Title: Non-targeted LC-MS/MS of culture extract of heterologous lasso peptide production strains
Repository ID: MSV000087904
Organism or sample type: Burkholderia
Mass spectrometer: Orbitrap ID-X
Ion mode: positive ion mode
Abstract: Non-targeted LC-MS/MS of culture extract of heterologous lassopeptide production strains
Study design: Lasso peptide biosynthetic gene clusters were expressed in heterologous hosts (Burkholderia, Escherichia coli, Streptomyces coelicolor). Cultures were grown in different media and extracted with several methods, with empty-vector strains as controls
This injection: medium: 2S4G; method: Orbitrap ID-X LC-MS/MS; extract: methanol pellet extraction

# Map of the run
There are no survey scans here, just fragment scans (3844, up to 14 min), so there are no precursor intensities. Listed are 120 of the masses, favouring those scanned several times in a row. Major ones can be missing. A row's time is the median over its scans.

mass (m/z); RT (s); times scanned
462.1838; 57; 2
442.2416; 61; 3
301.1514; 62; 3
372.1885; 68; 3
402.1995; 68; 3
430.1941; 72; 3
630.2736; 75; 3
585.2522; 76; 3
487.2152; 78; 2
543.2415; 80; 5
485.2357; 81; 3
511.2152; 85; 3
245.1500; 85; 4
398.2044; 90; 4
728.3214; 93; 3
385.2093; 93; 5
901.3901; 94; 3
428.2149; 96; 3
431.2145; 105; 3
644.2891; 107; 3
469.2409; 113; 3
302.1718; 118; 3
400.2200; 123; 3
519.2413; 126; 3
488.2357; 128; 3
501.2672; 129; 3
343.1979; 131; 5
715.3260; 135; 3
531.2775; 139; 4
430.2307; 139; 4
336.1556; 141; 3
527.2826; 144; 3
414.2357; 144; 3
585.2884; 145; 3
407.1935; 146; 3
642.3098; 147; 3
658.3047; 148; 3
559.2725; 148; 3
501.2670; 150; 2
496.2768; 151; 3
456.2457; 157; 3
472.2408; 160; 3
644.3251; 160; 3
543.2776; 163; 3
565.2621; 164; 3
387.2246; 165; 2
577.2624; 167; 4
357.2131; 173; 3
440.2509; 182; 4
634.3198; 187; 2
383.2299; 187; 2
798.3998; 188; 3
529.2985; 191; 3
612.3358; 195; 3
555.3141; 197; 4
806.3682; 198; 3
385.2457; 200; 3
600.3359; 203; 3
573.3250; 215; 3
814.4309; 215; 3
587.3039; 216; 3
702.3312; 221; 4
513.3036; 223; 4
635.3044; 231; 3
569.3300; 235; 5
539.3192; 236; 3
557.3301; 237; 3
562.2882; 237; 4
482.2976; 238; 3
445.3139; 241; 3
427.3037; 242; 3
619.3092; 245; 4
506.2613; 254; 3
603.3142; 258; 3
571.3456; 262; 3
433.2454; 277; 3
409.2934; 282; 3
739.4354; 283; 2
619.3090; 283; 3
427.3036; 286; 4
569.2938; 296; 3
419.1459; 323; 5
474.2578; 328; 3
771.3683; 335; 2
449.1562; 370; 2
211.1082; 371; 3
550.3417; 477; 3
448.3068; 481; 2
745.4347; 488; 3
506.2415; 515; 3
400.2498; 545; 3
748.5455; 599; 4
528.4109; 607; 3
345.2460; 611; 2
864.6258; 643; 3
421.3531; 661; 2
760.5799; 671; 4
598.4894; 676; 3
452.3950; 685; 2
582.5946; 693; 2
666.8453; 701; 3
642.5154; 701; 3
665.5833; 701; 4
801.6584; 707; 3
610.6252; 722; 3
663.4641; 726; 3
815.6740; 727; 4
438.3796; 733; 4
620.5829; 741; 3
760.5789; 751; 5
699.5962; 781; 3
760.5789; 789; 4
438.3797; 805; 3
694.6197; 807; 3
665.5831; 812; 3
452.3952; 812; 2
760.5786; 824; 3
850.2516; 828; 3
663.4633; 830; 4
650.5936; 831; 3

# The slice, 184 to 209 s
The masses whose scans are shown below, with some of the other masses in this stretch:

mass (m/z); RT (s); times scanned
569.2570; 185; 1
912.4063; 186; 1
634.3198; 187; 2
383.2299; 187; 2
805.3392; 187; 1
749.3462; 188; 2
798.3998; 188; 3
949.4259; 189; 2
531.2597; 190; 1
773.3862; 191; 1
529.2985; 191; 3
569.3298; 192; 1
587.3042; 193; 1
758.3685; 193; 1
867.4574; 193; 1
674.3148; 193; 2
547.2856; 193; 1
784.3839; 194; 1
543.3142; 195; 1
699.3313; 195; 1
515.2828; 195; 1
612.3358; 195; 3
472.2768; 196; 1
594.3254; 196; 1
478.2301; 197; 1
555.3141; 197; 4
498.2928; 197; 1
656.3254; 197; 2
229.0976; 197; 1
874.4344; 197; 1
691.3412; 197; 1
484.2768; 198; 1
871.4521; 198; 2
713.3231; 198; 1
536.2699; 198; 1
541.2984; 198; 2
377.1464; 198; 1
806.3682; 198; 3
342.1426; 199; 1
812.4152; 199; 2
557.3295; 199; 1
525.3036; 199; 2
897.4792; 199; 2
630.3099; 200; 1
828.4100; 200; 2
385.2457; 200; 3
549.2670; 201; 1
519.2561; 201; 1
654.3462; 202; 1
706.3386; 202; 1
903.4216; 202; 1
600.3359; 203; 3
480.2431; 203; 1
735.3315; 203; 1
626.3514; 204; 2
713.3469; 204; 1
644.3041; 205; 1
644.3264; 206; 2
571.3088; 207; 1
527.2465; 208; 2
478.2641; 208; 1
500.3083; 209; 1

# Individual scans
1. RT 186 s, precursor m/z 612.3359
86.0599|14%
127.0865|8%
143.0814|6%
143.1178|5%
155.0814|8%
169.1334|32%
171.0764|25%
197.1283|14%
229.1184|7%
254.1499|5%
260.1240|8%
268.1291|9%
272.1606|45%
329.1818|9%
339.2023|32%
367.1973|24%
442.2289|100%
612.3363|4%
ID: Best ion formula, uncertain: C27H46N7O9+. Estimated probability 0.60.
Annotated peaks: 86.0599 = C4H8NO+; 127.0865 = C6H11N2O+; 143.0814 = C6H11N2O2+; 143.1178 = C7H15N2O+; 155.0814 = C7H11N2O2+; 169.1334 = C9H17N2O+; 171.0764 = C7H11N2O3+; 197.1283 = C10H17N2O2+; 229.1184 = C10H17N2O4+; 254.1499 = C12H20N3O3+; 260.1240 = C10H18N3O5+; 268.1291 = C12H18N3O4+; 272.1606 = C12H22N3O4+; 442.2289 = C19H32N5O7+ (loss of C8H14N2O2); 612.3363 = C27H46N7O9+ (precursor)

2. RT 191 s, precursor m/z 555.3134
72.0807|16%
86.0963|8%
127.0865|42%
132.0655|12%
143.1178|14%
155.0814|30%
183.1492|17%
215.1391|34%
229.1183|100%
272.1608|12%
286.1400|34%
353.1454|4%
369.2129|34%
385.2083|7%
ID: Likely formula C25H42N6O8 ([M+H]+, ion C25H43N6O8+). Estimated probability 0.95.
Annotated peaks: 72.0807 = C4H10N+; 86.0963 = C5H12N+; 127.0865 = C6H11N2O+; 132.0655 = C5H10NO3+; 143.1178 = C7H15N2O+; 155.0814 = C7H11N2O2+; 183.1492 = C10H19N2O+; 215.1391 = C10H19N2O3+; 229.1183 = C10H17N2O4+; 272.1608 = C12H22N3O4+; 286.1400 = C12H20N3O5+; 353.1454 = C15H21N4O6+; 369.2129 = C17H29N4O5+ (loss of C8H14N2O3); 385.2083 = C17H29N4O6+ (loss of C8H14N2O2)

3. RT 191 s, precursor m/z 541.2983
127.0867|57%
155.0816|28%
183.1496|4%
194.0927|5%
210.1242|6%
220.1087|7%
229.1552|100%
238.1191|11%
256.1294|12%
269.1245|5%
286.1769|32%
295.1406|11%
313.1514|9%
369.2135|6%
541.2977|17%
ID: Likely formula C24H40N6O8 ([M+H]+, ion C24H41N6O8+). Estimated probability 0.99.
Annotated peaks: 127.0867 = C6H11N2O+; 155.0816 = C7H11N2O2+; 183.1496 = C10H19N2O+; 194.0927 = C9H12N3O2+; 210.1242 = C10H16N3O2+; 220.1087 = C11H14N3O2+; 229.1552 = C11H21N2O3+; 238.1191 = C11H16N3O3+; 256.1294 = C11H18N3O4+; 269.1245 = C11H17N4O4+; 286.1769 = C13H24N3O4+; 295.1406 = C13H19N4O4+; 313.1514 = C13H21N4O5+; 369.2135 = C17H29N4O5+ (loss of C7H12N2O3); 541.2977 = C24H41N6O8+ (precursor)

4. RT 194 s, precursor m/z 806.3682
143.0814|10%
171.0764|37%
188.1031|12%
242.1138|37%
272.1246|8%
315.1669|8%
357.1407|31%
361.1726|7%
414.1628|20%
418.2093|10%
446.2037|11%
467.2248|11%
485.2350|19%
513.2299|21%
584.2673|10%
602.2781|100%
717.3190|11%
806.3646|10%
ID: Likely formula C35H51N9O13 ([M+H]+, ion C35H52N9O13+). Estimated probability 0.76.
Structure candidates for C35H51N9O13 [M+H]+, most likely first: 0.14 CC(NC(=O)C(NC(=O)CNC(=O)C(CC(=O)O)NC(=O)C(C)NC(=O)CNC(=O)C1CC(O)CN1C(=O)C(Cc1ccccc1)NC(=O)CN)C(C)C)C(=O)O (in silico); 0.86 none of these
Annotated peaks: 143.0814 = C6H11N2O2+; 171.0764 = C7H11N2O3+; 188.1031 = C7H14N3O3+; 242.1138 = C10H16N3O4+; 584.2673 = C24H38N7O10+; 602.2781 = C24H40N7O11+; 717.3190 = C32H45N8O11+ (loss of C3H7NO2); 806.3646 = C35H52N9O13+ (precursor)

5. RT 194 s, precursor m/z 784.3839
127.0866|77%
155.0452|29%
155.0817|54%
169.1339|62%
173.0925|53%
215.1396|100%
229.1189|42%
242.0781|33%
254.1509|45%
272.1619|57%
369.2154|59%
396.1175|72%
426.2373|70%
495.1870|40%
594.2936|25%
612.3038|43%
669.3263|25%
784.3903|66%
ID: Small ions: 173.0925 C7H13N2O3+, 169.1339 C9H17N2O+, 155.0817 C7H11N2O2+, 155.0452 C6H7N2O3+, 127.0866 C6H11N2O+. Formula: undetermined. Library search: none.

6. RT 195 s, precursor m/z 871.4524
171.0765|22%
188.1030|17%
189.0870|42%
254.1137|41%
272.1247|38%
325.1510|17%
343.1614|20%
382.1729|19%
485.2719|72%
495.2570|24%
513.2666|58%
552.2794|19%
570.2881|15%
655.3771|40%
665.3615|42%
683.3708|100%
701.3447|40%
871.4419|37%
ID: Small ions: 171.0765 C7H11N2O3+. Formula: undetermined. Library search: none.

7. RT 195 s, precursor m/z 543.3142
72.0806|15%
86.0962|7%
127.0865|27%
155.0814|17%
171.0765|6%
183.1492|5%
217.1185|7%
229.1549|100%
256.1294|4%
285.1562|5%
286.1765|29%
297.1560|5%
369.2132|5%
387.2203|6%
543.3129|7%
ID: Likely formula C24H42N6O8 ([M+H]+, ion C24H43N6O8+). Estimated probability 0.94.
Annotated peaks: 72.0806 = C4H10N+; 86.0962 = C5H12N+; 127.0865 = C6H11N2O+; 155.0814 = C7H11N2O2+; 171.0765 = C7H11N2O3+; 183.1492 = C10H19N2O+; 217.1185 = C9H17N2O4+; 229.1549 = C11H21N2O3+; 256.1294 = C11H18N3O4+; 285.1562 = C12H21N4O4+; 286.1765 = C13H24N3O4+; 297.1560 = C13H21N4O4+; 369.2132 = C17H29N4O5+ (loss of C7H14N2O3); 387.2203 = C12H31N6O8+ (loss of C12H12); 543.3129 = C24H43N6O8+ (precursor)

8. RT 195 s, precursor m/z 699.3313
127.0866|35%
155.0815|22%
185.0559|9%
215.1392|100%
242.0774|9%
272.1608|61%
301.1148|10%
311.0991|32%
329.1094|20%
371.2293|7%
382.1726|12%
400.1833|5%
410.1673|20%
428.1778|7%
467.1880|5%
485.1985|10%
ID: Small ions: 155.0815 C7H11N2O2+, 127.0866 C6H11N2O+. Tentative formulas, best first: C28H51N4O16+, score 0.13. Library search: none.

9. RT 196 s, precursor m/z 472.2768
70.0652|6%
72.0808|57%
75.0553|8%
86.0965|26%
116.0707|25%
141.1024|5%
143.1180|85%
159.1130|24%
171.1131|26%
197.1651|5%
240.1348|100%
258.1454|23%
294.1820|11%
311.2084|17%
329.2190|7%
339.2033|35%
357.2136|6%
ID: Likely formula C21H37N5O7 ([M+H]+, ion C21H38N5O7+). Estimated probability 0.97.
Annotated peaks: 70.0652 = C4H8N+; 72.0808 = C4H10N+; 75.0553 = C2H7N2O+; 86.0965 = C5H12N+; 116.0707 = C5H10NO2+; 141.1024 = C7H13N2O+; 143.1180 = C7H15N2O+; 159.1130 = C7H15N2O2+; 171.1131 = C8H15N2O2+; 197.1651 = C11H21N2O+; 240.1348 = C11H18N3O3+; 258.1454 = C11H20N3O4+; 294.1820 = C15H24N3O3+ (loss of C6H14N2O4); 311.2084 = C15H27N4O3+ (loss of C6H11NO4); 329.2190 = C15H29N4O4+ (loss of C6H9NO3); 339.2033 = C16H27N4O4+ (loss of C5H11NO3); 357.2136 = C16H29N4O5+ (loss of C5H9NO2)

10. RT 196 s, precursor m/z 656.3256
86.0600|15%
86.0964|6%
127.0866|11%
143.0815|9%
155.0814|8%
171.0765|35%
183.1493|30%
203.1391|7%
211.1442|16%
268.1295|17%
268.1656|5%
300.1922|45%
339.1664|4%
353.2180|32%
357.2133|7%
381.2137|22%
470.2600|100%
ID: Small ions: 171.0765 C7H11N2O3+, 155.0814 C7H11N2O2+, 143.0815 C6H11N2O2+, 127.0866 C6H11N2O+, 86.0964 C5H12N+, 86.0600 C4H8NO+. Formula: undetermined. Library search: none.

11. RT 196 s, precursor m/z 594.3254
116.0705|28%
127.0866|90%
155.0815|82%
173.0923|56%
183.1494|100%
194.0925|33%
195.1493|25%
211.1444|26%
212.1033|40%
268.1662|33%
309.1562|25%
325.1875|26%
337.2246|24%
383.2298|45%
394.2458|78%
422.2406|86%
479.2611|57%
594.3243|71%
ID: Likely formula C27H43N7O8 ([M+H]+, ion C27H44N7O8+). Estimated probability 0.99.
Annotated peaks: 116.0705 = C5H10NO2+; 127.0866 = C6H11N2O+; 155.0815 = C7H11N2O2+; 173.0923 = C7H13N2O3+; 183.1494 = C10H19N2O+; 194.0925 = C9H12N3O2+; 195.1493 = C11H19N2O+; 211.1444 = C11H19N2O2+; 212.1033 = C9H14N3O3+; 268.1662 = C13H22N3O3+; 309.1562 = C14H21N4O4+; 325.1875 = C15H25N4O4+; 383.2298 = C18H31N4O5+; 394.2458 = C19H32N5O4+; 422.2406 = C20H32N5O5+ (loss of C7H12N2O3); 479.2611 = C22H35N6O6+ (loss of C5H9NO2); 594.3243 = C27H44N7O8+ (precursor)

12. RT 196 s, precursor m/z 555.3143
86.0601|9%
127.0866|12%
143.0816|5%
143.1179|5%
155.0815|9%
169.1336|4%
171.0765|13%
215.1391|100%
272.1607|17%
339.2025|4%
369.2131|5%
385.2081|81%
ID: Likely formula C25H42N6O8 ([M+H]+, ion C25H43N6O8+). Estimated probability 0.98.
Annotated peaks: 86.0601 = C4H8NO+; 127.0866 = C6H11N2O+; 143.0816 = C6H11N2O2+; 143.1179 = C7H15N2O+; 155.0815 = C7H11N2O2+; 169.1336 = C9H17N2O+; 171.0765 = C7H11N2O3+; 215.1391 = C10H19N2O3+; 272.1607 = C12H22N3O4+; 369.2131 = C17H29N4O5+ (loss of C8H14N2O3); 385.2081 = C17H29N4O6+ (loss of C8H14N2O2)

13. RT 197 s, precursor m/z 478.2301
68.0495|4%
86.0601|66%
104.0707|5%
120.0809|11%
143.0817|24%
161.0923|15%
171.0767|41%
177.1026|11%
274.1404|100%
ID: Best ion formula, uncertain: C22H32N5O7+. Estimated probability 0.61.
Annotated peaks: 68.0495 = C4H6N+; 86.0601 = C4H8NO+; 104.0707 = C4H10NO2+; 120.0809 = C8H10N+; 143.0817 = C6H11N2O2+; 161.0923 = C6H13N2O3+; 171.0767 = C7H11N2O3+; 177.1026 = C10H13N2O+; 274.1404 = C11H20N3O5+

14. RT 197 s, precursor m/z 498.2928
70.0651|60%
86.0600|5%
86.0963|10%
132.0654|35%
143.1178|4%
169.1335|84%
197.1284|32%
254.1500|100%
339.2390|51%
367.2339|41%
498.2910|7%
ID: Likely formula C23H39N5O7 ([M+H]+, ion C23H40N5O7+). Estimated probability 1.00. Class: Polypeptides.
Annotated peaks: 70.0651 = C4H8N+; 86.0600 = C4H8NO+; 86.0963 = C5H12N+; 132.0654 = C5H10NO3+; 143.1178 = C7H15N2O+; 169.1335 = C9H17N2O+; 197.1284 = C10H17N2O2+; 254.1500 = C12H20N3O3+; 367.2339 = C18H31N4O4+ (loss of C5H9NO3); 498.2910 = C23H40N5O7+ (precursor)

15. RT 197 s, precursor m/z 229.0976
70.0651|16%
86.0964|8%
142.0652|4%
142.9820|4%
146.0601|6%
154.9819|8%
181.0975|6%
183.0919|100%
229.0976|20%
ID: Best ion formula, uncertain: C13H13N2O2+. Estimated probability 0.76.
Structure candidates for C13H12N2O2 [M+H]+, most likely first: 0.32 CC1=NC(C(=O)O)Cc2c1[nH]c1ccccc21; 0.68 none of these
Annotated peaks: 70.0651 = C4H8N+ (loss of C9H5NO2); 142.0652 = C10H8N+ (loss of C3H5NO2); 146.0601 = C9H8NO+ (loss of C4H5NO); 183.0919 = C12H11N2+ (loss of CH2O2); 229.0976 = C13H13N2O2+ (precursor)

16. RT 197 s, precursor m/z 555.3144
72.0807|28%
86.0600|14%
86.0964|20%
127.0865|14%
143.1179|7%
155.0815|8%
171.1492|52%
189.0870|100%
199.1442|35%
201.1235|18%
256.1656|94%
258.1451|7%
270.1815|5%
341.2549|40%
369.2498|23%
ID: Best ion formula, uncertain: C25H43N6O8+. Estimated probability 0.57.
Annotated peaks: 72.0807 = C4H10N+; 86.0600 = C4H8NO+; 86.0964 = C5H12N+; 127.0865 = C6H11N2O+; 143.1179 = C7H15N2O+; 155.0815 = C7H11N2O2+; 171.1492 = C9H19N2O+; 189.0870 = C7H13N2O4+; 199.1442 = C10H19N2O2+; 201.1235 = C9H17N2O3+; 256.1656 = C12H22N3O3+; 258.1451 = C11H20N3O4+; 270.1815 = C13H24N3O3+; 341.2549 = C17H33N4O3+

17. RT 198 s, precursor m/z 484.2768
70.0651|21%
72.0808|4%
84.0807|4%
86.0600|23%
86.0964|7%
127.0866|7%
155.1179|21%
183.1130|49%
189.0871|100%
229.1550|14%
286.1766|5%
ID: Likely formula C22H37N5O7 ([M+H]+, ion C22H38N5O7+). Estimated probability 0.96.
Annotated peaks: 70.0651 = C4H8N+; 72.0808 = C4H10N+; 84.0807 = C5H10N+; 86.0600 = C4H8NO+; 86.0964 = C5H12N+; 127.0866 = C6H11N2O+; 155.1179 = C8H15N2O+; 183.1130 = C9H15N2O2+; 189.0871 = C7H13N2O4+; 229.1550 = C11H21N2O3+; 286.1766 = C13H24N3O4+ (loss of C9H14N2O3)

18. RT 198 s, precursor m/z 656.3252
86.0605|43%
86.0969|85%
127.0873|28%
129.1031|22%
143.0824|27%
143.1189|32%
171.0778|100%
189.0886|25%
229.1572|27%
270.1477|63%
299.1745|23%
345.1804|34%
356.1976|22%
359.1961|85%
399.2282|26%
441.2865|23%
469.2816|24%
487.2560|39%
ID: Small ions: 86.0969 C5H12N+, 86.0605 C4H8NO+. Often a marker: 86.0969 (leucine or isoleucine immonium); isomers are possible. Formula: undetermined. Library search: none.

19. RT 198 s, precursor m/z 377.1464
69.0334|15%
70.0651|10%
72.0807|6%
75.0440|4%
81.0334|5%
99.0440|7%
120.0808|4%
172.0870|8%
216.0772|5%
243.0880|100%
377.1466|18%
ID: C17H20N4O6, seen as [M+H]+. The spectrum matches Riboflavin, Cc1cc2nc3c(O)nc(=O)nc-3n(CC(O)C(O)C(O)CO)c2cc1C (MSI level 2).
Annotated peaks: 69.0334 = C4H5O+; 75.0440 = C3H7O2+; 81.0334 = C5H5O+; 99.0440 = C5H7O2+; 172.0870 = C10H10N3+; 216.0772 = C11H10N3O2+ (loss of C6H11NO4); 243.0880 = C12H11N4O2+ (loss of C5H10O4); 377.1466 = C17H21N4O6+ (precursor)

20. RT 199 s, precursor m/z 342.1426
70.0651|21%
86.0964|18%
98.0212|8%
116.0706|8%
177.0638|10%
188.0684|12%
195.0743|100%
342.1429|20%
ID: Likely Gly-Pro-Phe, NCC(=O)N1CCCC1C(=O)NC(Cc1ccccc1)C(=O)O or a close isomer (C16H21N3O4, [M+Na]+). Estimated probability 0.70. Class: Polypeptides. This ion alone may not settle the call.
Annotated peaks: 70.0651 = C4H8N+; 86.0964 = C5H12N+; 98.0212 = C2H5NNaO2+; 116.0706 = C5H10NO2+; 177.0638 = C7H10N2NaO2+ (loss of C9H11NO2); 188.0684 = C9H11NNaO2+ (loss of C7H10N2O2); 195.0743 = C7H12N2NaO3+ (loss of C9H9NO); 342.1429 = C16H21N3NaO4+ (precursor)

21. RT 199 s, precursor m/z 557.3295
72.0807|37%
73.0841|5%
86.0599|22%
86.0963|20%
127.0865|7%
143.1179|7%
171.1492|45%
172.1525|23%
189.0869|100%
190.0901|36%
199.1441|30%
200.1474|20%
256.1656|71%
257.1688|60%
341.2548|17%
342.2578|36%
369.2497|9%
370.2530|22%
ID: Likely formula C25H44N6O8 ([M+H]+, ion C25H45N6O8+). Estimated probability 0.93.
Annotated peaks: 72.0807 = C4H10N+; 86.0599 = C4H8NO+; 86.0963 = C5H12N+; 127.0865 = C6H11N2O+; 143.1179 = C7H15N2O+; 171.1492 = C9H19N2O+; 189.0869 = C7H13N2O4+; 199.1441 = C10H19N2O2+; 256.1656 = C12H22N3O3+; 341.2548 = C17H33N4O3+

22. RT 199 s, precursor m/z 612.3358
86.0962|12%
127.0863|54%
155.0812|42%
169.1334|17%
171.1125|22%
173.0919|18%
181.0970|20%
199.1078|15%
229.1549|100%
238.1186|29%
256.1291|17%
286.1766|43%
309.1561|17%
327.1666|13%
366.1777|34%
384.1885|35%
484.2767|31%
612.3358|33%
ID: Likely formula C27H45N7O9 ([M+H]+, ion C27H46N7O9+). Estimated probability 0.92. Class: Polypeptides.
Annotated peaks: 86.0962 = C5H12N+; 127.0863 = C6H11N2O+; 155.0812 = C7H11N2O2+; 169.1334 = C9H17N2O+; 171.1125 = C8H15N2O2+; 173.0919 = C7H13N2O3+; 181.0970 = C9H13N2O2+; 199.1078 = C9H15N2O3+; 229.1549 = C11H21N2O3+; 238.1186 = C11H16N3O3+; 256.1291 = C11H18N3O4+; 309.1561 = C14H21N4O4+; 327.1666 = C14H23N4O5+; 366.1777 = C16H24N5O5+; 384.1885 = C16H26N5O6+; 484.2767 = C22H38N5O7+ (loss of C5H8N2O2); 612.3358 = C27H46N7O9+ (precursor)

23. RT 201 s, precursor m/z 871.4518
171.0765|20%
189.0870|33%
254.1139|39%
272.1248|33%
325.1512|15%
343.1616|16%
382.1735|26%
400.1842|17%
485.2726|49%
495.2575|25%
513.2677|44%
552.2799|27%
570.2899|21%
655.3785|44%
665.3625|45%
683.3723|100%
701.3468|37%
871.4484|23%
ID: Small ions: 171.0765 C7H11N2O3+. Formula: undetermined. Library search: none.

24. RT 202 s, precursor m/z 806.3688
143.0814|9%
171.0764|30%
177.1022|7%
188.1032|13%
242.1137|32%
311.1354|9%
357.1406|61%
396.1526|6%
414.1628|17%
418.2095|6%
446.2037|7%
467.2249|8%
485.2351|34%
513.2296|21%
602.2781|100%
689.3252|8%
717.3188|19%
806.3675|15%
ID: Likely formula C35H51N9O13 ([M+H]+, ion C35H52N9O13+). A better scan would help confirm this. Estimated probability 0.73.
Structure candidates for C35H51N9O13 [M+H]+, most likely first: 0.10 CC(NC(=O)C(NC(=O)CNC(=O)C(CC(=O)O)NC(=O)C(C)NC(=O)CNC(=O)C1CC(O)CN1C(=O)C(Cc1ccccc1)NC(=O)CN)C(C)C)C(=O)O (in silico); 0.90 none of these
Annotated peaks: 143.0814 = C6H11N2O2+; 171.0764 = C7H11N2O3+; 177.1022 = C10H13N2O+; 188.1032 = C7H14N3O3+; 242.1137 = C10H16N3O4+; 602.2781 = C24H40N7O11+; 689.3252 = C31H45N8O10+ (loss of C4H7NO3); 717.3188 = C32H45N8O11+ (loss of C3H7NO2); 806.3675 = C35H52N9O13+ (precursor)

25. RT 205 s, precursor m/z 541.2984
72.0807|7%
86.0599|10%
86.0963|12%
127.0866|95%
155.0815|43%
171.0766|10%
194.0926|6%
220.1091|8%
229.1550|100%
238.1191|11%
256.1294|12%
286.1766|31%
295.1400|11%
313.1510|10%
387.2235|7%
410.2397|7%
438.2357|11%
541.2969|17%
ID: Likely formula C24H40N6O8 ([M+H]+, ion C24H41N6O8+). Estimated probability 0.96. Class: Polypeptides.
Annotated peaks: 72.0807 = C4H10N+; 86.0599 = C4H8NO+; 86.0963 = C5H12N+; 127.0866 = C6H11N2O+; 155.0815 = C7H11N2O2+; 171.0766 = C7H11N2O3+; 194.0926 = C9H12N3O2+; 229.1550 = C11H21N2O3+; 238.1191 = C11H16N3O3+; 256.1294 = C11H18N3O4+; 286.1766 = C13H24N3O4+; 313.1510 = C13H21N4O5+; 387.2235 = C17H31N4O6+ (loss of C7H10N2O2); 410.2397 = C19H32N5O5+ (loss of C5H9NO3); 438.2357 = C20H32N5O6+ (loss of C4H9NO2); 541.2969 = C24H41N6O8+ (precursor)

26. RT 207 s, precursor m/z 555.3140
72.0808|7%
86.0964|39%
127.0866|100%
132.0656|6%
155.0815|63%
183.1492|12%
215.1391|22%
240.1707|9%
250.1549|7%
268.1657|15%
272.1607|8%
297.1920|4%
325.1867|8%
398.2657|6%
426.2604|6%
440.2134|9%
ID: Likely formula C25H42N6O8 ([M+H]+, ion C25H43N6O8+). Estimated probability 0.80.
Annotated peaks: 72.0808 = C4H10N+; 86.0964 = C5H12N+; 127.0866 = C6H11N2O+; 132.0656 = C5H10NO3+; 155.0815 = C7H11N2O2+; 183.1492 = C10H19N2O+; 215.1391 = C10H19N2O3+; 240.1707 = C12H22N3O2+; 250.1549 = C13H20N3O2+; 268.1657 = C13H22N3O3+; 272.1607 = C12H22N3O4+; 398.2657 = C20H36N3O5+ (loss of C5H7N3O3); 426.2604 = C21H36N3O6+ (loss of C4H7N3O2); 440.2134 = C19H30N5O7+ (loss of C6H13NO)

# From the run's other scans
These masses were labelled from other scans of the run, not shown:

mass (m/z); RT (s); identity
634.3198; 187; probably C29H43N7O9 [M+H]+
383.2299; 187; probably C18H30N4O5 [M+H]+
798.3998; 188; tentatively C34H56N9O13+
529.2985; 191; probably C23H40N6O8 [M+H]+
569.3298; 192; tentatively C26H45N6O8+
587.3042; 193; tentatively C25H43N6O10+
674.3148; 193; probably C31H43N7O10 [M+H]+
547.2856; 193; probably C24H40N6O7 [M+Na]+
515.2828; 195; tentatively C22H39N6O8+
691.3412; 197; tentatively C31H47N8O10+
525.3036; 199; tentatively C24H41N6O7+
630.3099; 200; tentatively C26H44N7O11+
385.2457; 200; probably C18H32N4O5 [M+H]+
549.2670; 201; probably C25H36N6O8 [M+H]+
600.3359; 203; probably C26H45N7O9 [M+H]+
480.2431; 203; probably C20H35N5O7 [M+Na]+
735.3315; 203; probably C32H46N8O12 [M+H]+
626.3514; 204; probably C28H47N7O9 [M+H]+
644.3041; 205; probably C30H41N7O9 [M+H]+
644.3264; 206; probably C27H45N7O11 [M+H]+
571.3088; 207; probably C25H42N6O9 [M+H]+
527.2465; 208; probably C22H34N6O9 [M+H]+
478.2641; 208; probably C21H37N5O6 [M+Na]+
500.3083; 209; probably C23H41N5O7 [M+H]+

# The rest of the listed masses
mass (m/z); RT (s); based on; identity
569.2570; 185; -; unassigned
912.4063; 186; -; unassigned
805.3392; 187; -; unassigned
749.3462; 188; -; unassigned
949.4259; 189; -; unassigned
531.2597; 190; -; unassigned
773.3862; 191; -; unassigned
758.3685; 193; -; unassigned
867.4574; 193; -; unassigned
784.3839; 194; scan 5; unassigned
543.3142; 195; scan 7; probably C24H42N6O8 [M+H]+
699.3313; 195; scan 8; unassigned
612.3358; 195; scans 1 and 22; probably C27H45N7O9 [M+H]+
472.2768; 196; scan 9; probably C21H37N5O7 [M+H]+
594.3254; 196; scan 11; probably C27H43N7O8 [M+H]+
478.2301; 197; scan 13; tentatively C22H32N5O7+
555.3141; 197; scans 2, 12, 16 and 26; probably C25H42N6O8 [M+H]+
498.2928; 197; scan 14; probably C23H39N5O7 [M+H]+
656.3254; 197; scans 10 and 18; unassigned
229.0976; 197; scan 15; tentatively C13H13N2O2+
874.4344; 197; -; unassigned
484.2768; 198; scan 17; probably C22H37N5O7 [M+H]+
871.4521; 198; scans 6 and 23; unassigned
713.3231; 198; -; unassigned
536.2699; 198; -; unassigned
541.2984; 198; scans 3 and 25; probably C24H40N6O8 [M+H]+
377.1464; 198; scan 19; putatively Riboflavin, C17H20N4O6 [M+H]+
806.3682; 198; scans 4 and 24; probably C35H51N9O13 [M+H]+
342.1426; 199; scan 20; likely Gly-Pro-Phe or an isomer, C16H21N3O4 [M+Na]+
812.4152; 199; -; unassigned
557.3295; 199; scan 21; probably C25H44N6O8 [M+H]+
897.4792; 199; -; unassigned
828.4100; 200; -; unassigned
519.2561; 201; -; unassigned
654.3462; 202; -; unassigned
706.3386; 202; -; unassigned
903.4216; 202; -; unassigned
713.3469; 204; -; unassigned